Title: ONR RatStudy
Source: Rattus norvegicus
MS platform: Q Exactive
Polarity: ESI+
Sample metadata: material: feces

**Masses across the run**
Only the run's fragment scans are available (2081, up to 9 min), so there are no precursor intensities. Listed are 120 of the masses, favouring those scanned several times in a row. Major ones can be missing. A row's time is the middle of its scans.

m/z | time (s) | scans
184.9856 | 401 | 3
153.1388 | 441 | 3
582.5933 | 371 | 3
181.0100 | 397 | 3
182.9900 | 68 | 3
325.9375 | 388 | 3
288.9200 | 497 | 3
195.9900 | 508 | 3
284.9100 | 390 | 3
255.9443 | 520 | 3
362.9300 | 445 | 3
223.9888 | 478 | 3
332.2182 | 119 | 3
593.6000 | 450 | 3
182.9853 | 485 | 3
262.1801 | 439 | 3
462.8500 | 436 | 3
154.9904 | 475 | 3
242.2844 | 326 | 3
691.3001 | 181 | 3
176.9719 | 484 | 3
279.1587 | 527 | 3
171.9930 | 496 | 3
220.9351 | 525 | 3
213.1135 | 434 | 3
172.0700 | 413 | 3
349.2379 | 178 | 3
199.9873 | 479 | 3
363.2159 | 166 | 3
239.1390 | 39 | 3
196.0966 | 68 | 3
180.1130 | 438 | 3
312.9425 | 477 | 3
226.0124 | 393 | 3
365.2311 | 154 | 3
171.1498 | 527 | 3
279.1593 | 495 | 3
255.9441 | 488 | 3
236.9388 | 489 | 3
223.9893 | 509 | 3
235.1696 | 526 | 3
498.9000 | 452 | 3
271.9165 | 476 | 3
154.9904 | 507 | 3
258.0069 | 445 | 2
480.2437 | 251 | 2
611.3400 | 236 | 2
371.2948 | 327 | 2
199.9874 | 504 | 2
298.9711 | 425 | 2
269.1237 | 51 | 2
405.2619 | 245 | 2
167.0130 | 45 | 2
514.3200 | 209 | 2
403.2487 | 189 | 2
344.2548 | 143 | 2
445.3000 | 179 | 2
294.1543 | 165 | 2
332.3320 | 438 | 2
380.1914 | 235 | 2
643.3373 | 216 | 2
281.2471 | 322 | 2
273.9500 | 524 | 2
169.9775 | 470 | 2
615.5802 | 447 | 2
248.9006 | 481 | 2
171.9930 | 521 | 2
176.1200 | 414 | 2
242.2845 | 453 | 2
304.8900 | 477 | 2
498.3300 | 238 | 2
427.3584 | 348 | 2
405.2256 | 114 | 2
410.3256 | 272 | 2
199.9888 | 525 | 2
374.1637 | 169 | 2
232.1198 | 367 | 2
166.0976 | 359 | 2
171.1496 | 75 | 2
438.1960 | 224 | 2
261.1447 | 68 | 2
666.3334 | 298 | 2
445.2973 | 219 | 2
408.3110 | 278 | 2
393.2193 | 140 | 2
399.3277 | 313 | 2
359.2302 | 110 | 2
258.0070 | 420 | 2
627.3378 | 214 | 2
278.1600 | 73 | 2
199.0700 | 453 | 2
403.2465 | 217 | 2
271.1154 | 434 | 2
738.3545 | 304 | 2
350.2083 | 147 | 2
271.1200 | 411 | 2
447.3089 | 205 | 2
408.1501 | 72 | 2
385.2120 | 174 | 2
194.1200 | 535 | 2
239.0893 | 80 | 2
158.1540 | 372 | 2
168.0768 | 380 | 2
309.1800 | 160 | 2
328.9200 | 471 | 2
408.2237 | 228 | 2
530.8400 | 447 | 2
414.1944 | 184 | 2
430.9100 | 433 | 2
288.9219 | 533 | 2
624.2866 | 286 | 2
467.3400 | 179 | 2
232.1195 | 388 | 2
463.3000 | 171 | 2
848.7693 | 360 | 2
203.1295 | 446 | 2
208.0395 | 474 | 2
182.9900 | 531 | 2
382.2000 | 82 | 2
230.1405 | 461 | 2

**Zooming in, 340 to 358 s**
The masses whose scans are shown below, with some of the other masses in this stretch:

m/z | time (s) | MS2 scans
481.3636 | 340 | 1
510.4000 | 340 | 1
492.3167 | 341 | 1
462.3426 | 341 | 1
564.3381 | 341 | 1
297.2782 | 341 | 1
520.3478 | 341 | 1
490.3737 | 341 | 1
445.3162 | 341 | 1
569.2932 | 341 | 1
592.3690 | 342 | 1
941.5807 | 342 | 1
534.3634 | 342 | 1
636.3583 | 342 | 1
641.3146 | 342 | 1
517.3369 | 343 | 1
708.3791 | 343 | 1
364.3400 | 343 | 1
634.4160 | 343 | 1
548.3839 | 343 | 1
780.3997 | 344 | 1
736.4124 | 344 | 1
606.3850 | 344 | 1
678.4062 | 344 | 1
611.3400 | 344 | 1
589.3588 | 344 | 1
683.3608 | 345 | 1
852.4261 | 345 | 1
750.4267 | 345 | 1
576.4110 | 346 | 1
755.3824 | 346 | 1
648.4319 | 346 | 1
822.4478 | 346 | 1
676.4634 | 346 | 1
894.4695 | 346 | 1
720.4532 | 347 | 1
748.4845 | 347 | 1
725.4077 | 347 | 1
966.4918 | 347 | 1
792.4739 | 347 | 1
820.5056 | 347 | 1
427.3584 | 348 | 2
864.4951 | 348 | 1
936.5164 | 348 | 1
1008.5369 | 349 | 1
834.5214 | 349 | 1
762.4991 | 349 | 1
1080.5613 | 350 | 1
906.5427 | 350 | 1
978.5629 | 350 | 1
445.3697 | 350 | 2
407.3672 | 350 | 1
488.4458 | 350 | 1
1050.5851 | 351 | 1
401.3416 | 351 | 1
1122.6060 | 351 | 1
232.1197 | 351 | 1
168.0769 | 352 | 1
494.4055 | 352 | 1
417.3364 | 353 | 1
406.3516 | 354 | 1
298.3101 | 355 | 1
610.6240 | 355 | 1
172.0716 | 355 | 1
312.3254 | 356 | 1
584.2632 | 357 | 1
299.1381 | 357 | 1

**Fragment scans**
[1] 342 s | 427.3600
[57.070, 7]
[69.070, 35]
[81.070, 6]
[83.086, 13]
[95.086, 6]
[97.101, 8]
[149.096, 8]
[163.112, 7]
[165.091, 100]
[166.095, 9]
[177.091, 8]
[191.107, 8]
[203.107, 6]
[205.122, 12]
Ion C29H47O2+, likely [M+H]+ of C29H46O2; structure open. Class: Prenol lipids.
Chance of each structure for C29H46O2 [M+H]+:
- CC(C)=CCCC(C)=CCCC(C)CCCC1(C)CCc2c(C)c(O)c(C)c(C)c2O1: 0.49
- other: 0.51
Peak formulas, by exact mass:
- 57.070 C4H9+
- 69.070 C5H9+
- 81.070 C6H9+
- 83.086 C6H11+
- 95.086 C7H11+
- 97.101 C7H13+
- 149.096 C10H13O+
- 163.112 C11H15O+
- 165.091 C10H13O2+
- 177.091 C11H13O2+
- 191.107 C12H15O2+
- 203.107 C13H15O2+
- 205.122 C13H17O2+

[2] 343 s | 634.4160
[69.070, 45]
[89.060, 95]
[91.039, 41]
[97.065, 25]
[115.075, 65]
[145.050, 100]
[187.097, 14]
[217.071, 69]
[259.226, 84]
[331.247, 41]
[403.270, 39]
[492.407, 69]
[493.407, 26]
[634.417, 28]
Fragments with one fitting formula: 91.039 C3H7O3+, 89.060 C4H9O2+, 69.070 C5H9+. No formula scored well. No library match.

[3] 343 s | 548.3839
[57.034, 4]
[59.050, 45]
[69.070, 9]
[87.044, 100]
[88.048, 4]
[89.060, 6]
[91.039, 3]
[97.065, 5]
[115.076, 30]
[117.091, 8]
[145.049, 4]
Fragments with one fitting formula: 89.060 C4H9O2+, 87.044 C4H7O2+, 69.070 C5H9+, 59.050 C3H7O+. No formula scored well. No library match.

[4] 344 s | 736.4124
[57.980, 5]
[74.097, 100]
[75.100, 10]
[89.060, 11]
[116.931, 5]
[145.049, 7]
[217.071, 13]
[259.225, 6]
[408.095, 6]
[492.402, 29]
Fragments with one fitting formula: 89.060 C4H9O2+, 74.097 C4H12N+. No formula scored well. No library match.

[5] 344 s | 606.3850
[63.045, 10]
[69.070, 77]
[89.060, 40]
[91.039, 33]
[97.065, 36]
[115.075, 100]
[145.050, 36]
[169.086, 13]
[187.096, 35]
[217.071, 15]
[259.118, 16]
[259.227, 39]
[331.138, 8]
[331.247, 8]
Ion formula probably C30H56NO11+.
Peak formulas, by exact mass:
- 63.045 C2H7O2+
- 69.070 C5H9+
- 89.060 C4H9O2+
- 91.039 C3H7O3+
- 97.065 C6H9O+
- 115.075 C6H11O2+
- 145.050 C6H9O4+
- 169.086 C9H13O3+
- 187.096 C9H15O4+
- 217.071 C9H13O6+
- 259.118 C12H19O6+
- 259.227 C15H31O3+
- 331.138 C15H23O8+
- 331.247 C18H35O5+

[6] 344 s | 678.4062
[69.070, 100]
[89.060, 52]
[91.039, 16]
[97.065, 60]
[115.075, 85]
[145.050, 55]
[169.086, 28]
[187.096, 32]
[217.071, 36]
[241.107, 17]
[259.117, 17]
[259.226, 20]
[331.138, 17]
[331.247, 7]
Fragments with one fitting formula: 91.039 C3H7O3+, 89.060 C4H9O2+, 69.070 C5H9+. Ranked ion formulas (unconfirmed): C33H60NO13+ 0.13. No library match.

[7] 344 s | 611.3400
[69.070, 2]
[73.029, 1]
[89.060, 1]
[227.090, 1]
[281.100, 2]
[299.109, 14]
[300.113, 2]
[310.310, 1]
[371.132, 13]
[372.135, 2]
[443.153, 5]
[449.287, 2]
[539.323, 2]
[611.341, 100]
Mass differences fit C6H10O5 to 449.287. Fragments with one fitting formula: 69.070 C5H9+. No formula scored well. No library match.

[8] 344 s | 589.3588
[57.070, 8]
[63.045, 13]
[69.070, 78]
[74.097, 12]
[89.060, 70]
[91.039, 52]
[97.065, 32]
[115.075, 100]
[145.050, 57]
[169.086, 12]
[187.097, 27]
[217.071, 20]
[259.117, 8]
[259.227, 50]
Fragments with one fitting formula: 91.039 C3H7O3+, 89.060 C4H9O2+, 74.097 C4H12N+, 69.070 C5H9+, 63.045 C2H7O2+, 57.070 C4H9+. No formula scored well. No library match.

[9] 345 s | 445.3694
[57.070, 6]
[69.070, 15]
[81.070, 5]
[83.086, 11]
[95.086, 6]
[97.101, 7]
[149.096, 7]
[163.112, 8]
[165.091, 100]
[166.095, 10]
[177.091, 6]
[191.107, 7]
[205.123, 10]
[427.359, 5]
Ion C29H49O3+, likely [M+H]+ of C29H48O3; structure open.
Chance of each structure for C29H48O3 [M+H]+:
- Cc1c(C)c2c(c(C)c1O)CC(=O)C(C)(CCCC(C)CCCC(C)CCCC(C)C)O2: 0.09
- Cc1c(C)c2c(c(C)c1O)CCC(C)(CCCC(C)CCCC(C)CCCC1(C)CO1)O2 (in silico): 0.07
- Cc1c(C)c2c(c(C)c1O)CCC(C)(CCCC(C)CCCC(C)CCC1OC1(C)C)O2 (in silico): 0.03
- other: 0.81
Peak formulas, by exact mass:
- 57.070 C4H9+
- 69.070 C5H9+
- 81.070 C6H9+
- 83.086 C6H11+
- 95.086 C7H11+
- 97.101 C7H13+
- 149.096 C10H13O+
- 163.112 C11H15O+
- 165.091 C10H13O2+
- 177.091 C11H13O2+
- 191.107 C12H15O2+
- 205.123 C13H17O2+
- 427.359 C29H47O2+ (loss of H2O)

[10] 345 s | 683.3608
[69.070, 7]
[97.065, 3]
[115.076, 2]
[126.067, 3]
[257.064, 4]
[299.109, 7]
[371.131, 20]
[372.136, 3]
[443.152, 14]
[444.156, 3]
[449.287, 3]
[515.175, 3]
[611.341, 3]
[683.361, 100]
Fragments with one fitting formula: 115.076 C6H11O2+, 97.065 C6H9O+, 69.070 C5H9+. No formula scored well. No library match.

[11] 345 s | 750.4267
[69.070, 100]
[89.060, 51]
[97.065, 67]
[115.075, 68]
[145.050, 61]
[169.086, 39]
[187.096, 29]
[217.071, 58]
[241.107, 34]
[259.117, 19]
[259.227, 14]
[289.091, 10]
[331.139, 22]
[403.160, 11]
Fragments with one fitting formula: 89.060 C4H9O2+, 69.070 C5H9+. Ranked ion formulas (unconfirmed): C36H64NO15+ 0.17. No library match.

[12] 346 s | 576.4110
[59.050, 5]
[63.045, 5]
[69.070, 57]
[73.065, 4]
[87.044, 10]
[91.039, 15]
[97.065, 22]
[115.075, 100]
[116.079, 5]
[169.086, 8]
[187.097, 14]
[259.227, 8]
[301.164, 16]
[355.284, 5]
Ion C30H58NO9+, likely [M+NH4]+ of C30H54O9; structure open.
Peak formulas, by exact mass:
- 59.050 C3H7O+
- 63.045 C2H7O2+
- 69.070 C5H9+
- 73.065 C4H9O+
- 87.044 C4H7O2+
- 91.039 C3H7O3+
- 97.065 C6H9O+
- 115.075 C6H11O2+
- 169.086 C9H13O3+
- 187.097 C9H15O4+
- 259.227 C15H31O3+
- 301.164 C15H25O6+
- 355.284 C21H39O4+

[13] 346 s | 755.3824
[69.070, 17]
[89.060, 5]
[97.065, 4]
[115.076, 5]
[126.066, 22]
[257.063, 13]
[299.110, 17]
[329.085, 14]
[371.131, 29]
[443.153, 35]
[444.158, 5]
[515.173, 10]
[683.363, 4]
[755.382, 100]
Fragments with one fitting formula: 115.076 C6H11O2+, 89.060 C4H9O2+, 69.070 C5H9+. No formula scored well. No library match.

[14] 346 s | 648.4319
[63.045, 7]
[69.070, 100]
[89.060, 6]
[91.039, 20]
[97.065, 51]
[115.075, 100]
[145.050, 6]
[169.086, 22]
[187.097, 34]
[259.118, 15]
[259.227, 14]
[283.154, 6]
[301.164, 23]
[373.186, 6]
Ion C33H62NO11+, likely [M+NH4]+ of C33H58O11; structure open.
Peak formulas, by exact mass:
- 63.045 C2H7O2+
- 69.070 C5H9+
- 89.060 C4H9O2+
- 91.039 C3H7O3+
- 97.065 C6H9O+
- 115.075 C6H11O2+
- 145.050 C6H9O4+
- 169.086 C9H13O3+
- 187.097 C9H15O4+
- 259.118 C12H19O6+
- 259.227 C15H31O3+
- 283.154 C15H23O5+
- 301.164 C15H25O6+
- 373.186 C18H29O8+

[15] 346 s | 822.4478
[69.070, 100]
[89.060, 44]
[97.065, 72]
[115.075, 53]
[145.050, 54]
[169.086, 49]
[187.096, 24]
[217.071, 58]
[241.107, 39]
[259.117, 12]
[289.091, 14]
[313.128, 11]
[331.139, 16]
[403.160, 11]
Ion formula probably C39H68NO17+.
Peak formulas, by exact mass:
- 69.070 C5H9+
- 89.060 C4H9O2+
- 97.065 C6H9O+
- 115.075 C6H11O2+
- 145.050 C6H9O4+
- 169.086 C9H13O3+
- 187.096 C9H15O4+
- 217.071 C9H13O6+
- 241.107 C12H17O5+
- 259.117 C12H19O6+
- 289.091 C12H17O8+
- 313.128 C15H21O7+
- 331.139 C15H23O8+
- 403.160 C18H27O10+

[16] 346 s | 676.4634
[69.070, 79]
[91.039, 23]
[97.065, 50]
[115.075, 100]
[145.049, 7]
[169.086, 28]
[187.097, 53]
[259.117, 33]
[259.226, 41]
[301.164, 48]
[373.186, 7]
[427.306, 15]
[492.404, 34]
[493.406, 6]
Ion formula probably C35H66NO11+.
Chance of each structure:
- Antibiotic X 14873A, CCC(C(=O)C(C)C(O)C(C)C1OC(O)(CC(=O)O)C(CC)C(O)C1C)C1OC(C)(C2(O)OC(CC)(C(O)CC)CC2C)CC1C as [M+NH4]+: 0.14
- CCC1OC(=O)C(C)C(OC2CC(C)(OC)CC(C)O2)C(C)C(OC2OC(C)CCC2O)C(C)(O)CC(C)CNC(C)C(O)C1(C)O as [M+H]+: 0.04
- CCC1OC(=O)C(C)C(OC2CC(C)C(CO)C(C)O2)C(C)C(OC2OC(C)CCC2O)C(C)(O)CC(C)CNC(C)C(O)C1(C)O as [M+H]+: 0.04
- other: 0.78
Peak formulas, by exact mass:
- 69.070 C5H9+
- 91.039 C3H7O3+
- 97.065 C6H9O+
- 115.075 C6H11O2+
- 145.049 C6H9O4+
- 169.086 C9H13O3+
- 187.097 C9H15O4+
- 259.117 C12H19O6+
- 259.226 C15H31O3+
- 301.164 C15H25O6+
- 373.186 C18H29O8+
- 427.306 C24H43O6+
- 492.404 C30H54NO4+

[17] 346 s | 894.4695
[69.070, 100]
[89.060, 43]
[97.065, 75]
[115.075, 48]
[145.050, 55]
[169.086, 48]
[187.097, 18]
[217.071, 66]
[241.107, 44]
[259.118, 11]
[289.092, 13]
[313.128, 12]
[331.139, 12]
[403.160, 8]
Fragments with one fitting formula: 89.060 C4H9O2+, 69.070 C5H9+. No formula scored well. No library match.

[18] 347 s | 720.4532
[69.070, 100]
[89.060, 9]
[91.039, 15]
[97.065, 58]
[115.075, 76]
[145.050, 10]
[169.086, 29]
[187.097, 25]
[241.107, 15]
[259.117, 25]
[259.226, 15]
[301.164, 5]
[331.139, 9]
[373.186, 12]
Ion C36H66NO13+, likely [M+NH4]+ of C36H62O13; structure open.
Peak formulas, by exact mass:
- 69.070 C5H9+
- 89.060 C4H9O2+
- 91.039 C3H7O3+
- 97.065 C6H9O+
- 115.075 C6H11O2+
- 145.050 C6H9O4+
- 169.086 C9H13O3+
- 187.097 C9H15O4+
- 241.107 C12H17O5+
- 259.117 C12H19O6+
- 259.226 C15H31O3+
- 301.164 C15H25O6+
- 331.139 C15H23O8+
- 373.186 C18H29O8+

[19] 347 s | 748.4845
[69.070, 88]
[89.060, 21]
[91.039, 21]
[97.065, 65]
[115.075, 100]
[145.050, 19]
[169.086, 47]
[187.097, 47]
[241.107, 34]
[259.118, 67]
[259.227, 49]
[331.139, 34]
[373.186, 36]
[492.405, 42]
Ion formula probably C38H70NO13+.
Peak formulas, by exact mass:
- 69.070 C5H9+
- 89.060 C4H9O2+
- 91.039 C3H7O3+
- 97.065 C6H9O+
- 115.075 C6H11O2+
- 145.050 C6H9O4+
- 169.086 C9H13O3+
- 187.097 C9H15O4+
- 241.107 C12H17O5+
- 259.118 C12H19O6+
- 259.227 C15H31O3+
- 331.139 C15H23O8+
- 373.186 C18H29O8+
- 492.405 C30H54NO4+

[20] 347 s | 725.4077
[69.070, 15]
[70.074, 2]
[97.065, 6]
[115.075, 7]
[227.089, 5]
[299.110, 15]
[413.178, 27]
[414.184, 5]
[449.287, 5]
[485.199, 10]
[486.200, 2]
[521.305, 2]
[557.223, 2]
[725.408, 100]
Comes out with scan 18, and together they fit one molecule, C36H62O13, as [M+NH4]+ there and [M+Na]+ here. The ion is then C36H62NaO13+.
Peak formulas, by exact mass:
- 69.070 C5H9+
- 97.065 C6H9O+
- 115.075 C6H11O2+
- 227.089 C9H16NaO5+
- 299.110 C12H20NaO7+
- 449.287 C24H42NaO6+
- 485.199 C21H34NaO11+
- 557.223 C24H38NaO13+
- 725.408 C36H62NaO13+ precursor

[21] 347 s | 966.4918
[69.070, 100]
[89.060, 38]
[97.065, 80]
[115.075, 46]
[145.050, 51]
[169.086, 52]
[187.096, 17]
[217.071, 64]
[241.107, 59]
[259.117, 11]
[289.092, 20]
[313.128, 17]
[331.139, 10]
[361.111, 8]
Fragments with one fitting formula: 89.060 C4H9O2+, 69.070 C5H9+. No formula scored well. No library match.

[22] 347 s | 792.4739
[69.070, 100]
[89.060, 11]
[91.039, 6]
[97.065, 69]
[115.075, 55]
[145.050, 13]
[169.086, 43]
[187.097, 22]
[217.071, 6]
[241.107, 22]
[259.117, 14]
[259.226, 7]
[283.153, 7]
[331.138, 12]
Fragments with one fitting formula: 91.039 C3H7O3+, 89.060 C4H9O2+, 69.070 C5H9+. No formula scored well. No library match.

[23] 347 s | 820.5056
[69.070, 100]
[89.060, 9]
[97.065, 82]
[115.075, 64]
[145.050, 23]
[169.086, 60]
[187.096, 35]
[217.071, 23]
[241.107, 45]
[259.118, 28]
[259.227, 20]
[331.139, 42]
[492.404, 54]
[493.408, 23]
Fragments with one fitting formula: 89.060 C4H9O2+, 69.070 C5H9+. No formula scored well. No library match.

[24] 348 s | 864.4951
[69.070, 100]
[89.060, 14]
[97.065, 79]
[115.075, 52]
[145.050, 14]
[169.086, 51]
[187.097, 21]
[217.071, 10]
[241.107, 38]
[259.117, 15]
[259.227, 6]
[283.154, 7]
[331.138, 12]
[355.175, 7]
Ion formula probably C42H74NO17+.
Peak formulas, by exact mass:
- 69.070 C5H9+
- 89.060 C4H9O2+
- 97.065 C6H9O+
- 115.075 C6H11O2+
- 145.050 C6H9O4+
- 169.086 C9H13O3+
- 187.097 C9H15O4+
- 217.071 C9H13O6+
- 241.107 C12H17O5+
- 259.117 C12H19O6+
- 259.227 C15H31O3+
- 283.154 C15H23O5+
- 331.138 C15H23O8+
- 355.175 C18H27O7+

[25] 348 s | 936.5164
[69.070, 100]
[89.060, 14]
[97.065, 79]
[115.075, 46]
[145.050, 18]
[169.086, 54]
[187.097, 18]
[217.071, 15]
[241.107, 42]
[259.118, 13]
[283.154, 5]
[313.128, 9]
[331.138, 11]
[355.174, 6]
Ion formula probably C45H78NO19+.
Peak formulas, by exact mass:
- 69.070 C5H9+
- 89.060 C4H9O2+
- 97.065 C6H9O+
- 115.075 C6H11O2+
- 145.050 C6H9O4+
- 169.086 C9H13O3+
- 187.097 C9H15O4+
- 217.071 C9H13O6+
- 241.107 C12H17O5+
- 259.118 C12H19O6+
- 283.154 C15H23O5+
- 313.128 C15H21O7+
- 331.138 C15H23O8+
- 355.174 C18H27O7+

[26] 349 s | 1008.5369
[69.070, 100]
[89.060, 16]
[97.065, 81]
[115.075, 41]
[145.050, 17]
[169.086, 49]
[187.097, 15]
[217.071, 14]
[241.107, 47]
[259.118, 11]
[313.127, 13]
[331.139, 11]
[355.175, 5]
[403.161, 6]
Ion C48H82NO21+, likely [M+NH4]+ of C48H78O21; structure open.
Peak formulas, by exact mass:
- 69.070 C5H9+
- 89.060 C4H9O2+
- 97.065 C6H9O+
- 115.075 C6H11O2+
- 145.050 C6H9O4+
- 169.086 C9H13O3+
- 187.097 C9H15O4+
- 217.071 C9H13O6+
- 241.107 C12H17O5+
- 259.118 C12H19O6+
- 313.127 C15H21O7+
- 331.139 C15H23O8+
- 355.175 C18H27O7+
- 403.161 C18H27O10+

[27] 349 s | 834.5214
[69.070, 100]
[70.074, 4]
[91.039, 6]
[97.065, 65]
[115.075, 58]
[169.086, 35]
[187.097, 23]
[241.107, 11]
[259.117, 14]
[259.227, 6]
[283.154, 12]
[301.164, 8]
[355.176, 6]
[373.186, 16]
Ion C42H76NO15+, likely [M+NH4]+ of C42H72O15; structure open.
Peak formulas, by exact mass:
- 69.070 C5H9+
- 91.039 C3H7O3+
- 97.065 C6H9O+
- 115.075 C6H11O2+
- 169.086 C9H13O3+
- 187.097 C9H15O4+
- 241.107 C12H17O5+
- 259.117 C12H19O6+
- 259.227 C15H31O3+
- 283.154 C15H23O5+
- 301.164 C15H25O6+
- 355.176 C18H27O7+
- 373.186 C18H29O8+

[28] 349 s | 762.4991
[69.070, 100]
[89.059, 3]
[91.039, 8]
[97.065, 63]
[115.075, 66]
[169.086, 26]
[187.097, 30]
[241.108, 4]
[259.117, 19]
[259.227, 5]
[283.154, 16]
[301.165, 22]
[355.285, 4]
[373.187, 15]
Fragments with one fitting formula: 91.039 C3H7O3+, 69.070 C5H9+. No formula scored well. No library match.

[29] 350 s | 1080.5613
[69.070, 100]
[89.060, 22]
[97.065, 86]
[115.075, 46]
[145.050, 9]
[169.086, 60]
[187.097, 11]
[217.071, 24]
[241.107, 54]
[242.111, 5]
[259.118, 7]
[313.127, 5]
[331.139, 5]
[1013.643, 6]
Fragments with one fitting formula: 89.060 C4H9O2+, 69.070 C5H9+. No formula scored well. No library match.

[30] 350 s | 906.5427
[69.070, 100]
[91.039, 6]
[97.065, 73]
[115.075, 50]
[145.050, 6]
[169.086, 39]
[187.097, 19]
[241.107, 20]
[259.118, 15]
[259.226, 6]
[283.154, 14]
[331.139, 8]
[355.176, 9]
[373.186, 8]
Ion formula probably C45H80NO17+.
Chance of each structure for C45H76O17 [M+NH4]+:
- COC1CCC(OC2CC(C3OC(O)(CO)C(C)CC3C)OC2C2(C)CCC(C3(C)CCC4(CC(O)C(C)C(C(C)C5OC(O)(CC(=O)O)C(C)C(O)C5OC)O4)O3)O2)OC1C: 0.16
- other: 0.84
Peak formulas, by exact mass:
- 69.070 C5H9+
- 91.039 C3H7O3+
- 97.065 C6H9O+
- 115.075 C6H11O2+
- 145.050 C6H9O4+
- 169.086 C9H13O3+
- 187.097 C9H15O4+
- 241.107 C12H17O5+
- 259.118 C12H19O6+
- 259.226 C15H31O3+
- 283.154 C15H23O5+
- 331.139 C15H23O8+
- 355.176 C18H27O7+
- 373.186 C18H29O8+

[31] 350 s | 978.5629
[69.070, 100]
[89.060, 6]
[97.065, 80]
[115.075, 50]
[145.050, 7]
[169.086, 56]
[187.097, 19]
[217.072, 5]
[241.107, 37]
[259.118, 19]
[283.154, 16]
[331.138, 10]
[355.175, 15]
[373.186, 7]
Ion formula probably C48H84NO19+.
Peak formulas, by exact mass:
- 69.070 C5H9+
- 89.060 C4H9O2+
- 97.065 C6H9O+
- 115.075 C6H11O2+
- 145.050 C6H9O4+
- 169.086 C9H13O3+
- 187.097 C9H15O4+
- 217.072 C9H13O6+
- 241.107 C12H17O5+
- 259.118 C12H19O6+
- 283.154 C15H23O5+
- 331.138 C15H23O8+
- 355.175 C18H27O7+
- 373.186 C18H29O8+

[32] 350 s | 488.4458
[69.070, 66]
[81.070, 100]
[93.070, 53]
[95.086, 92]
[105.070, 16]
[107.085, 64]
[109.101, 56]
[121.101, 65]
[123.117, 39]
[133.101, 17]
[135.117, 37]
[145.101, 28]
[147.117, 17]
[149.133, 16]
Ion C32H58NO2+, likely [M+NH4]+ of C32H54O2; structure open.
Peak formulas, by exact mass:
- 69.070 C5H9+
- 81.070 C6H9+
- 93.070 C7H9+
- 95.086 C7H11+
- 105.070 C8H9+
- 107.085 C8H11+
- 109.101 C8H13+
- 121.101 C9H13+
- 123.117 C9H15+
- 133.101 C10H13+
- 135.117 C10H15+
- 145.101 C11H13+
- 147.117 C11H15+
- 149.133 C11H17+

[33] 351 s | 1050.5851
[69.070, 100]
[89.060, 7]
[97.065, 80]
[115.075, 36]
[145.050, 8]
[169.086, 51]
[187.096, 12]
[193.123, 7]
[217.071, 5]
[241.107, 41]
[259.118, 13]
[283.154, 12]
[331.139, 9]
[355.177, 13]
Fragments with one fitting formula: 89.060 C4H9O2+, 69.070 C5H9+. No formula scored well. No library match.

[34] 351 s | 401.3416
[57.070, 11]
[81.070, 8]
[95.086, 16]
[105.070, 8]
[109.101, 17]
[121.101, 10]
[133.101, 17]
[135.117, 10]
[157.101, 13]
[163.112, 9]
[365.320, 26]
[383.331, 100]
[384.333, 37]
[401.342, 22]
Ion C27H45O2+, likely [M+H]+ of C27H44O2; structure open.
Chance of each structure for C27H44O2 [M+H]+:
- C=C1CCC(O)CC1=CC=C1C(O)CCC2(C)C1CCC2C(C)CCCC(C)C: 0.09
- 7-Dehydrocholesterol 5,6-oxide, CC(C)CCCC(C)C1CCC2C3=CC4OC45CC(O)CCC5(C)C3CCC21C: 0.06
- alfacalcidol, C=C1C(=CC=C2CCCC3(C)C2CCC3C(C)CCCC(C)C)CC(O)CC1O: 0.03
- cholesta-6,8(14)-dien-3beta,5alpha-diol, CC(C)CCCC(C)C1CCC2=C3C=CC4(O)CC(O)CCC4(C)C3CCC21C: 0.03
- Cholesta-5,7-diene-1,3-diol, CC(C)CCCC(C)C1CCC2C3=CC=C4CC(O)CC(O)C4(C)C3CCC21C: 0.03
- other: 0.76
Peak formulas, by exact mass:
- 57.070 C4H9+
- 81.070 C6H9+
- 95.086 C7H11+
- 105.070 C8H9+
- 109.101 C8H13+
- 121.101 C9H13+
- 133.101 C10H13+
- 135.117 C10H15+
- 157.101 C12H13+
- 163.112 C11H15O+
- 365.320 C27H41+ (loss of 2 H2O)
- 383.331 C27H43O+ (loss of H2O)
- 401.342 C27H45O2+ precursor

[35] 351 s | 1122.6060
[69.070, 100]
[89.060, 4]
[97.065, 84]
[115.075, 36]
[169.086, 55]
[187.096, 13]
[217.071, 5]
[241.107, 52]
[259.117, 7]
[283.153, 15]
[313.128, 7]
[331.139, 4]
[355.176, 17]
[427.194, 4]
Ion formula probably C54H92NO23+.
Peak formulas, by exact mass:
- 69.070 C5H9+
- 97.065 C6H9O+
- 115.075 C6H11O2+
- 169.086 C9H13O3+
- 187.096 C9H15O4+
- 217.071 C9H13O6+
- 241.107 C12H17O5+
- 259.117 C12H19O6+
- 283.153 C15H23O5+
- 313.128 C15H21O7+
- 331.139 C15H23O8+
- 355.176 C18H27O7+

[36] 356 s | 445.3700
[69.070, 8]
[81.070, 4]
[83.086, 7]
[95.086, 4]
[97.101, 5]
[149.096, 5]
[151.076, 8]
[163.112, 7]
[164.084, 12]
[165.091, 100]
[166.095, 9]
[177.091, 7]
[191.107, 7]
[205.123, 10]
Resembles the [M+H]+ spectrum of alpha-Tocopherol (Cc1c(C)c2c(c(C)c1O)CCC(C)(CCCC(C)CCCC(C)CCCC(C)C)O2, m/z 431.3884); the precursor differs by +O -H2. That gives C29H48O3 ([M+H]+). The link is tentative.
Peak formulas, by exact mass:
- 69.070 C5H9+
- 81.070 C6H9+
- 83.086 C6H11+
- 95.086 C7H11+
- 97.101 C7H13+
- 149.096 C10H13O+
- 151.076 C9H11O2+
- 163.112 C11H15O+
- 164.084 C10H12O2+•
- 165.091 C10H13O2+
- 177.091 C11H13O2+
- 191.107 C12H15O2+
- 205.123 C13H17O2+

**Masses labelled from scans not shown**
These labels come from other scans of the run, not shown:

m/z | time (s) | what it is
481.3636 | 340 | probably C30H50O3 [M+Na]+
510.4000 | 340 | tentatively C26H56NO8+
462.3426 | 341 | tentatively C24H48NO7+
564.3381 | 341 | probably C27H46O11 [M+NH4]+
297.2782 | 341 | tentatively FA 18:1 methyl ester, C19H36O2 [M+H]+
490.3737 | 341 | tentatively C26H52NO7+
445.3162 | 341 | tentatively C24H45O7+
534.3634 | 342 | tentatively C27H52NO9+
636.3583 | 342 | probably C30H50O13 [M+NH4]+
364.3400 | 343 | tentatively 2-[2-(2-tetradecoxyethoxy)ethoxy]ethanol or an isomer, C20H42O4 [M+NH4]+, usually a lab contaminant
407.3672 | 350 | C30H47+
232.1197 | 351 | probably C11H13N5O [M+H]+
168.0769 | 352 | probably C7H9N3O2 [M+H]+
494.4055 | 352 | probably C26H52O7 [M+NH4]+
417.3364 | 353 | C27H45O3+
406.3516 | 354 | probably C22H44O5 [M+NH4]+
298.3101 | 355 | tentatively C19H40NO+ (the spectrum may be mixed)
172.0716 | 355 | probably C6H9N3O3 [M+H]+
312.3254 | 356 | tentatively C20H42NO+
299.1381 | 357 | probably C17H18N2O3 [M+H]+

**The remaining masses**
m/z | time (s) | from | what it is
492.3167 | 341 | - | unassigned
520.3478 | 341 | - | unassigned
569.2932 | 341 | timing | probably [M+Na]+ of the molecule that gives 564.3381 (C27H46O11)
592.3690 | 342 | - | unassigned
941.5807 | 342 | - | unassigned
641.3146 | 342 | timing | probably [M+Na]+ of the molecule that gives 636.3583 (C30H50O13)
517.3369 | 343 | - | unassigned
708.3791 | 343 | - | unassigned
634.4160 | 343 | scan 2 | unassigned
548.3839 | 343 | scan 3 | unassigned
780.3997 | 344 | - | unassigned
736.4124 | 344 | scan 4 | unassigned
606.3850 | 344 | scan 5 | tentatively C30H56NO11+
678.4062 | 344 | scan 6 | unassigned
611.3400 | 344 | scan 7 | unassigned
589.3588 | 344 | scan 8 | unassigned
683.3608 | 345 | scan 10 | unassigned
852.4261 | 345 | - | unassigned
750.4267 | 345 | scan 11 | unassigned
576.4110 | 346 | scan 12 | probably C30H54O9 [M+NH4]+
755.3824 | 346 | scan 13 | unassigned
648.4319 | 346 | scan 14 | probably C33H58O11 [M+NH4]+
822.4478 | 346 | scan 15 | tentatively C39H68NO17+
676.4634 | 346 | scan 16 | tentatively C35H66NO11+
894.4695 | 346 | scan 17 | unassigned
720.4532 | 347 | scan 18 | probably C36H62O13 [M+NH4]+
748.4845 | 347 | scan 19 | tentatively C38H70NO13+
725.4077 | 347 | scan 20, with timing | probably [M+Na]+ of the molecule that gives 720.4532 (C36H62O13)
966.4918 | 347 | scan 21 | unassigned
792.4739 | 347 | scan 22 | unassigned
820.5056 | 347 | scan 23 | unassigned
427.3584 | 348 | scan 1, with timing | probably [M+H-H2O]+ of the molecule that gives 445.3697 (C29H48O3)
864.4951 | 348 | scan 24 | tentatively C42H74NO17+
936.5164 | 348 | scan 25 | tentatively C45H78NO19+
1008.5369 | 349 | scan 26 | probably C48H78O21 [M+NH4]+
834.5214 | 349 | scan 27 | probably C42H72O15 [M+NH4]+
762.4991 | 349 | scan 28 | unassigned
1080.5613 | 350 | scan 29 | unassigned
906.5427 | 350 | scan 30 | tentatively C45H80NO17+
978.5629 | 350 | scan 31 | tentatively C48H84NO19+
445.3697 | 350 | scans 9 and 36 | probably C29H48O3 [M+H]+
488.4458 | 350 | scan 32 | probably C32H54O2 [M+NH4]+
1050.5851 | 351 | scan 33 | unassigned
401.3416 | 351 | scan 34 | probably C27H44O2 [M+H]+
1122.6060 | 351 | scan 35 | tentatively C54H92NO23+
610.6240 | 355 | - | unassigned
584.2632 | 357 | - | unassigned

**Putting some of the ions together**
- At 341 s, 2 masses probably come from one molecule, C27H46O11: 564.3381 [M+NH4]+ and 569.2932 [M+Na]+.
- At 342 s, 2 masses probably come from one molecule, C30H50O13: 636.3583 [M+NH4]+ and 641.3146 [M+Na]+.
- At 347 s, 2 masses probably come from one molecule, C36H62O13: 720.4532 [M+NH4]+ and 725.4077 [M+Na]+.
- At 350 s, 2 masses probably come from one molecule, C29H48O3: 445.3697 [M+H]+ and 427.3584 [M+H-H2O]+.